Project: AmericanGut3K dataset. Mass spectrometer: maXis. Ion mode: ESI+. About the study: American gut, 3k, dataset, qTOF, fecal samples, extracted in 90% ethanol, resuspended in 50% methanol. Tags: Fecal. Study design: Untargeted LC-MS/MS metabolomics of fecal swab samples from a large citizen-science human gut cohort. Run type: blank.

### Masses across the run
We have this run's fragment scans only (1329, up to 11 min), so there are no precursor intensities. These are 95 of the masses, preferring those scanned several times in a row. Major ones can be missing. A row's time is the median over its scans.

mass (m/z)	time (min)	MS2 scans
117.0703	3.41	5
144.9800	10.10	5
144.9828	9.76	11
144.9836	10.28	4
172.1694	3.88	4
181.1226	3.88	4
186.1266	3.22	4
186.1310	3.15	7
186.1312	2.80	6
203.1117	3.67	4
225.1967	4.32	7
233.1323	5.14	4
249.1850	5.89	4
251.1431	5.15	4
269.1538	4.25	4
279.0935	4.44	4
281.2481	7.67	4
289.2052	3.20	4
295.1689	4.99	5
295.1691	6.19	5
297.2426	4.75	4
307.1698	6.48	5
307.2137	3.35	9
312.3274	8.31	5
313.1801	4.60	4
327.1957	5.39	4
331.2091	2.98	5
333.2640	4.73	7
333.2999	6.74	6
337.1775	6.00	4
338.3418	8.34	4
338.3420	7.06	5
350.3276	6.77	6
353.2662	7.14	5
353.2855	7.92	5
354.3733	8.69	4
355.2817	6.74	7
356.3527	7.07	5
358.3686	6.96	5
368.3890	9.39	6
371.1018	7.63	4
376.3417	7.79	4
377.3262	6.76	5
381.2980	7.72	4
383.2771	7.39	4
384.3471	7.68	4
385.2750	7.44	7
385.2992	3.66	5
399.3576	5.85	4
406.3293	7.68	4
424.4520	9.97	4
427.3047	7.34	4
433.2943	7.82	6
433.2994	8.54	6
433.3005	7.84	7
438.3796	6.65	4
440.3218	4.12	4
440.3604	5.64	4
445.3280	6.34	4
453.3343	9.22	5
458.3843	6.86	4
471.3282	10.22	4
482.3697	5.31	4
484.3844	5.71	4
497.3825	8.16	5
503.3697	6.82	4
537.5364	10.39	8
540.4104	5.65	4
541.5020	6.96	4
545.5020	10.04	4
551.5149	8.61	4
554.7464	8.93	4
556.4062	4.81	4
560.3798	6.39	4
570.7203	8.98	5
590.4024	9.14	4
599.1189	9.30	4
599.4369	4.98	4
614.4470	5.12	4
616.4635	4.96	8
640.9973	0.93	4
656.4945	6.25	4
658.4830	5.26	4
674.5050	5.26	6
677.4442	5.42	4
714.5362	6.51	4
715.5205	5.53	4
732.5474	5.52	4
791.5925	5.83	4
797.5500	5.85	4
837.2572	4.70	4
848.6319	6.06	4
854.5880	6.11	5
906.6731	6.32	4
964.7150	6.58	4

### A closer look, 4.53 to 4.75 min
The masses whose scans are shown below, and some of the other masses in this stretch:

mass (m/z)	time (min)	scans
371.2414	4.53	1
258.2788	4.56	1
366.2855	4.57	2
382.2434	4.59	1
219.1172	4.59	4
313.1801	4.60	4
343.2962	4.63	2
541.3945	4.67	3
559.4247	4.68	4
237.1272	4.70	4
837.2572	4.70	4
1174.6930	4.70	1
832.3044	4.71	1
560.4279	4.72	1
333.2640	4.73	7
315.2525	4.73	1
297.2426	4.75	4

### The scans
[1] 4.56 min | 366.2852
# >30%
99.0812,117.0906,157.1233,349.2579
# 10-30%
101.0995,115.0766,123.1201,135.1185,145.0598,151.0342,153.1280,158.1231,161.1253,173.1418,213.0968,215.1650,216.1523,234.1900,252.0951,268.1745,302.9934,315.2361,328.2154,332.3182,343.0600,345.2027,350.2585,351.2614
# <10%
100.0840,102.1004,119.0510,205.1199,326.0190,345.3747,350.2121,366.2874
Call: Losses from the precursor: NH3 to 349.2579. Low-mass fragments fit 153.1280 C10H17O+, 145.0598 C5H9N2O3+, 99.0812 C6H11O+.

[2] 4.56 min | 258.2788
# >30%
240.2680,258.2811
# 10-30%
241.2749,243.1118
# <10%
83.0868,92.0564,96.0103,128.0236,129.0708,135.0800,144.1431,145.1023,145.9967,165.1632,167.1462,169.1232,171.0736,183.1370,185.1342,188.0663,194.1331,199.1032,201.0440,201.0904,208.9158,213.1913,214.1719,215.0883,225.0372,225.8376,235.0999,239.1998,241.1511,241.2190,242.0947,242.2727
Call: Ranked ion formulas (unconfirmed): C16H36NO+, score 0.36. Losses from the precursor: H2O to 240.2680.

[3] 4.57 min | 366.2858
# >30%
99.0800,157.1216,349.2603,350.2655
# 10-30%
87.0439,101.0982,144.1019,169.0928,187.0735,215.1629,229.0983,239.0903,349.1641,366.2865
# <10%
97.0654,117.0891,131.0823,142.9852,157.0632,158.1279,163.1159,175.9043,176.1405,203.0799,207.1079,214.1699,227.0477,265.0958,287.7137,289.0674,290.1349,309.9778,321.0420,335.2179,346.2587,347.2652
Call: Losses from the precursor: NH3 to 349.2603. Low-mass fragments fit 144.1019 C7H14NO2+, 97.0654 C6H9O+, 87.0439 C4H7O2+.

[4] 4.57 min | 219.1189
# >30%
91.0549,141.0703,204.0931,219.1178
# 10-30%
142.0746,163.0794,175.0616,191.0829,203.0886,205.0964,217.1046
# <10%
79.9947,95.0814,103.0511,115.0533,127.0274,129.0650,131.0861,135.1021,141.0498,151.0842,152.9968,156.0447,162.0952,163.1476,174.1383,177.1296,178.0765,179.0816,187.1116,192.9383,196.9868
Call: Low-mass fragments fit 141.0703 C11H9+, 135.1021 C6H15O3+, 131.0861 C10H11+, 115.0533 C9H7+.

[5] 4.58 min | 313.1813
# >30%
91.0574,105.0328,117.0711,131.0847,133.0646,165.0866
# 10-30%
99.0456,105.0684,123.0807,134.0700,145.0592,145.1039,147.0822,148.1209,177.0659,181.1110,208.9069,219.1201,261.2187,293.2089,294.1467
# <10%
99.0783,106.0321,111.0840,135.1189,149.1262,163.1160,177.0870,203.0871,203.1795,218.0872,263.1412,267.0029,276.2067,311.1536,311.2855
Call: The ion is C20H25O3+. A better scan would help confirm this.

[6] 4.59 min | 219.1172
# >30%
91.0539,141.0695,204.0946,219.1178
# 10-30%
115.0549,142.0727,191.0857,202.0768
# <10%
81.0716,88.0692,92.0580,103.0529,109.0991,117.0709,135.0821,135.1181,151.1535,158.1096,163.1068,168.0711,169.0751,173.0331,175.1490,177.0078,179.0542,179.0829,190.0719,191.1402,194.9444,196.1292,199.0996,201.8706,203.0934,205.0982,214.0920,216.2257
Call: Best ion formula, uncertain: C17H15+.
Peak formulas, by exact mass:
91.0539 = C7H7+
115.0549 = C9H7+
141.0695 = C11H9+ loss of C6H6
191.0857 = C15H11+ loss of C2H4
219.1178 = precursor

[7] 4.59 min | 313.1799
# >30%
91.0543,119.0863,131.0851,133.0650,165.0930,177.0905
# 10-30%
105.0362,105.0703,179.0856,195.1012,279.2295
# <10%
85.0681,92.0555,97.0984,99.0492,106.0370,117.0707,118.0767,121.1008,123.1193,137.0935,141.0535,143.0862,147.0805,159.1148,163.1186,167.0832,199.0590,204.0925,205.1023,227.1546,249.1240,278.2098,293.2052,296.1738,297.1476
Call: Likely formula C20H24O3 ([M+H]+, ion C20H25O3+).
Peak formulas, by exact mass:
91.0543 = C7H7+
105.0703 = C8H9+
117.0707 = C9H9+
119.0863 = C9H11+
121.1008 = C9H13+
131.0851 = C10H11+
133.0650 = C9H9O+
141.0535 = C7H9O3+
143.0862 = C11H11+
147.0805 = C10H11O+
177.0905 = C11H13O2+
179.0856 = C14H11+
195.1012 = C11H15O3+
297.1476 = C19H21O3+ loss of CH4

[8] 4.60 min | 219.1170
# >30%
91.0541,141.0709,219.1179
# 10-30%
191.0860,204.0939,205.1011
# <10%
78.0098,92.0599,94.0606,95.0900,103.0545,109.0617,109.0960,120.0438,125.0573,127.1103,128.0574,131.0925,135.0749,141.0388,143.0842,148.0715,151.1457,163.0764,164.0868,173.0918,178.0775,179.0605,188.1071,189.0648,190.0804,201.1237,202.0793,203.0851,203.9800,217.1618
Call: Best ion formula, uncertain: C17H15+.
Peak formulas, by exact mass:
91.0541 = C7H7+
191.0860 = C15H11+ loss of C2H4
203.0851 = C16H11+ loss of CH4
204.0939 = C16H12+•
205.1011 = C16H13+ loss of CH2
219.1179 = precursor

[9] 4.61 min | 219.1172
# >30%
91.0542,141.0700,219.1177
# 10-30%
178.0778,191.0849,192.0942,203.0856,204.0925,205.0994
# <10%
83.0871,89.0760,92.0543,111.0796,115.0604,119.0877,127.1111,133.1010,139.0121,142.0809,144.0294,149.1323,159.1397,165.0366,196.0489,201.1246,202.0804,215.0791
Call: Best ion formula, uncertain: C17H15+.
Peak formulas, by exact mass:
91.0542 = C7H7+
141.0700 = C11H9+ loss of C6H6
178.0778 = C14H10+•
191.0849 = C15H11+ loss of C2H4
203.0856 = C16H11+ loss of CH4
204.0925 = C16H12+•
205.0994 = C16H13+ loss of CH2
219.1177 = precursor

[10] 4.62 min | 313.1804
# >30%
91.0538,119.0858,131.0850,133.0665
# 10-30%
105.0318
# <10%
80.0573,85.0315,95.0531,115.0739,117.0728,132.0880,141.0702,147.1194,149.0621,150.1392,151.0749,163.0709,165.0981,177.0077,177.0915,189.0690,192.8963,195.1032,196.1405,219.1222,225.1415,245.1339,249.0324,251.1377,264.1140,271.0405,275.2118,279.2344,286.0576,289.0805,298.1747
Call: Likely formula C20H24O3 ([M+H]+, ion C20H25O3+).
Peak formulas, by exact mass:
91.0538 = C7H7+
119.0858 = C9H11+
131.0850 = C10H11+
141.0702 = C11H9+
151.0749 = C9H11O2+
177.0915 = C11H13O2+

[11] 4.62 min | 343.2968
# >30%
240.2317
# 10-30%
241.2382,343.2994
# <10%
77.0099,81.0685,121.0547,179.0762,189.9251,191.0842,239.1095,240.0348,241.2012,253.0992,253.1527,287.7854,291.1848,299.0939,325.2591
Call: Best ion formula, uncertain: C19H39N2O3+. Likely class: Carboxylic acids and derivatives.
Peak formulas, by exact mass:
240.2317 = C15H30NO+

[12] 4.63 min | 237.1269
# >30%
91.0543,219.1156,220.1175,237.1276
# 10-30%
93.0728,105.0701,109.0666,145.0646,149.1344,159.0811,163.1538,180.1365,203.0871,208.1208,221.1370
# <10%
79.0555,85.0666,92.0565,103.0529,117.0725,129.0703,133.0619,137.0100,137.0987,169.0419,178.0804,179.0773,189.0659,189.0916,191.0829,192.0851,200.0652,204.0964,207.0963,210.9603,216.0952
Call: Likely formula C17H16O ([M+H]+, ion C17H17O+).
Peak formulas, by exact mass:
91.0543 = C7H7+
105.0701 = C8H9+
129.0703 = C10H9+
145.0646 = C10H9O+ loss of C7H8
159.0811 = C11H11O+ loss of C6H6
219.1156 = C17H15+ loss of H2O
237.1276 = precursor

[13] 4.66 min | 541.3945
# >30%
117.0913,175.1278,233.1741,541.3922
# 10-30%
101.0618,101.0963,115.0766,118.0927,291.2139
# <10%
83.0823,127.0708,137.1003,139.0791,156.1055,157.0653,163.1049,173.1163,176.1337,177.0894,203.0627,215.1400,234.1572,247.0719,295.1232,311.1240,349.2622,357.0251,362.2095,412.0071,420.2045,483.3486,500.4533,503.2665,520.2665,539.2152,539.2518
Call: [M+H]+ of C27H56O10, probably PPG (9), CC(O)COC(C)COC(C)COC(C)COC(C)COC(C)COC(C)COC(C)COC(C)CO. Likely class: Organooxygen compounds.
Structure candidates for C27H56O10 [M+H]+, most likely first:
PPG (9), CC(O)COC(C)COC(C)COC(C)COC(C)COC(C)COC(C)COC(C)COC(C)CO: 0.85
none of these: 0.15
Peak formulas, by exact mass:
101.0963 = C6H13O+
117.0913 = C6H13O2+
157.0653 = C11H9O+
173.1163 = C9H17O3+
233.1741 = C12H25O4+
483.3486 = C24H51O9+ loss of C3H6O
541.3922 = precursor

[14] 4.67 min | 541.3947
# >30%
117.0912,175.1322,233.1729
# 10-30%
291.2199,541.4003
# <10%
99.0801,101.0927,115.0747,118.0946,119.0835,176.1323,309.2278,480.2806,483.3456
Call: [M+H]+ of C27H56O10, probably PPG (9), CC(O)COC(C)COC(C)COC(C)COC(C)COC(C)COC(C)COC(C)COC(C)CO. Likely class: Organooxygen compounds.
Structure candidates for C27H56O10 [M+H]+, most likely first:
PPG (9), CC(O)COC(C)COC(C)COC(C)COC(C)COC(C)COC(C)COC(C)COC(C)CO: 0.80
none of these: 0.20
Peak formulas, by exact mass:
99.0801 = C6H11O+
115.0747 = C6H11O2+
117.0912 = C6H13O2+
175.1322 = C9H19O3+
233.1729 = C12H25O4+
309.2278 = C15H33O6+

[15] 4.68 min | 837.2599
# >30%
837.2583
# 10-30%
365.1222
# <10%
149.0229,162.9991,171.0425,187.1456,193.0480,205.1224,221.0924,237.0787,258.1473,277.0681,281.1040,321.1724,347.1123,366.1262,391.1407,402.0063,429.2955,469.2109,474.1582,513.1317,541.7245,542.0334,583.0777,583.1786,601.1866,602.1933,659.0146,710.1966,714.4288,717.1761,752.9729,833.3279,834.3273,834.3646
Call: Best ion formula, uncertain: C40H46NaO18+. Another ion of the same compound would help confirm this.
Peak formulas, by exact mass:
149.0229 = C8H5O3+
162.9991 = C6H4NaO4+
193.0480 = C10H9O4+
205.1224 = C13H17O2+
221.0924 = C14H14NaO+
277.0681 = C12H14NaO6+
347.1123 = C18H19O7+
402.0063 = C14H10O14+•
469.2109 = C32H30NaO2+
542.0334 = C24H14O15+•
837.2583 = precursor

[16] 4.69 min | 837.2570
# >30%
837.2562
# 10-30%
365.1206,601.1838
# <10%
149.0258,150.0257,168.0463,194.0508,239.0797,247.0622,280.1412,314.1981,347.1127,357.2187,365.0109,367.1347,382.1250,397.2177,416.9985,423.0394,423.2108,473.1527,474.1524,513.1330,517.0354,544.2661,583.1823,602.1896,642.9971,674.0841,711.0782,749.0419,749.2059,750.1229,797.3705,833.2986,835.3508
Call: Likely formula C40H46O18 ([M+Na]+, ion C40H46NaO18+). Another ion of the same compound would help confirm this.
Peak formulas, by exact mass:
347.1127 = C18H19O7+
367.1347 = C16H24NaO8+
513.1330 = C24H26NaO11+
517.0354 = C24H14NaO12+
601.1838 = C37H29O8+
837.2562 = precursor

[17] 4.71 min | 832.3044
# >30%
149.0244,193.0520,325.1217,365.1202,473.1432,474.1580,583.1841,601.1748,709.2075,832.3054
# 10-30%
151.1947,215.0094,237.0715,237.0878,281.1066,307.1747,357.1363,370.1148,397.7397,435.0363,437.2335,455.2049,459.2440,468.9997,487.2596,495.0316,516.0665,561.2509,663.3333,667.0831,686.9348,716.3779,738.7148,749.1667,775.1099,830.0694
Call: Comes out with scan 16, and together they fit one molecule, C40H46O18, as [M+Na]+ there and [M+NH4]+ here. So this ion is probably C40H50NO18+.
Peak formulas, by exact mass:
193.0520 = C13H7NO+•
307.1747 = C14H27O7+
325.1217 = C23H17O2+
357.1363 = C13H25O11+
365.1202 = C18H21O8+
370.1148 = C16H20NO9+
455.2049 = C26H31O7+
459.2440 = C19H39O12+
473.1432 = C24H25O10+
474.1580 = C20H28NO12+
561.2509 = C26H41O13+
583.1841 = C23H35O17+
601.1748 = C26H33O16+
832.3054 = precursor

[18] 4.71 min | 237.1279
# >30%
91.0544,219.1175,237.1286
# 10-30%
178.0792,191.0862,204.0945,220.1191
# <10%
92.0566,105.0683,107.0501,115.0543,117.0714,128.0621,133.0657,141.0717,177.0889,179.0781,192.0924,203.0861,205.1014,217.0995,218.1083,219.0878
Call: Likely formula C17H16O ([M+H]+, ion C17H17O+).
Structure candidates for C17H16O [M+H]+, most likely first:
OCC1CC2c3ccccc3C1c1ccccc12: 0.34
OC1CCC2c3ccccc3C1c1ccccc12: 0.07
OC1CC2c3ccccc3C(C1)c1ccccc12: 0.07
CC(O)C1c2ccccc2C=Cc2ccccc21: 0.05
CC(O)C12CC(c3ccccc31)c1ccccc12: 0.04
none of these: 0.43
Peak formulas, by exact mass:
91.0544 = C7H7+
191.0862 = C15H11+ loss of C2H6O
203.0861 = C16H11+
205.1014 = C16H13+ loss of CH4O
219.1175 = C17H15+ loss of H2O
237.1286 = precursor

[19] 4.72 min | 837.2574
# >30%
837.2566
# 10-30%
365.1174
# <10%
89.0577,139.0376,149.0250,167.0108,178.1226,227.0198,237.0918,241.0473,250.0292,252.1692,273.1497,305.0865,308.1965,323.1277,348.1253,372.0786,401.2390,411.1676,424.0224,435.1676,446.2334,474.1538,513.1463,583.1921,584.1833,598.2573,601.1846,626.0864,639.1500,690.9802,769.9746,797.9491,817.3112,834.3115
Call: Best ion formula, uncertain: C40H46NaO18+. Another ion of the same compound would help confirm this.
Peak formulas, by exact mass:
237.0918 = C16H13O2+
241.0473 = C12H10NaO4+
305.0865 = C12H17O9+
323.1277 = C20H19O4+
365.1174 = C25H17O3+
435.1676 = C15H31O14+
513.1463 = C19H29O16+
584.1833 = C28H33NaO12+•
639.1500 = C26H32NaO17+
837.2566 = precursor

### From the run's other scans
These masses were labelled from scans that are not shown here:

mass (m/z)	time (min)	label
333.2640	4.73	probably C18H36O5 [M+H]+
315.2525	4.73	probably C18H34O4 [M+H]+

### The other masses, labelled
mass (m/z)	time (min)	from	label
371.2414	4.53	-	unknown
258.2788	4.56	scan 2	unknown
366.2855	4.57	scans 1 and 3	unknown
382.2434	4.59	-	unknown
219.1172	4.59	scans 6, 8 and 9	tentatively C17H15+
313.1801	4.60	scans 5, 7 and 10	probably C20H24O3 [M+H]+
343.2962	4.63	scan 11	tentatively C19H39N2O3+
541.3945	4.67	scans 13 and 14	likely PPG (9), C27H56O10 [M+H]+, usually a lab contaminant
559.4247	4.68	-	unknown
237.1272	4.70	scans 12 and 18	probably C17H16O [M+H]+
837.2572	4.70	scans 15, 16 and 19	probably C40H46O18 [M+Na]+
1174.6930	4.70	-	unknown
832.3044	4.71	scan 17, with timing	probably [M+NH4]+ of the molecule that gives 837.2572 (C40H46O18)
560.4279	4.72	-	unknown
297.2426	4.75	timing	probably [M+H-2H2O]+ of the molecule that gives 333.2640 (C18H36O5)

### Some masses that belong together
- At 4.70 min, 2 masses probably come from one molecule, C40H46O18: 837.2572 [M+Na]+ and 832.3044 [M+NH4]+.
- At 4.73 min, 2 masses probably come from one molecule, C18H36O5: 333.2640 [M+H]+ and 297.2426 [M+H-2H2O]+.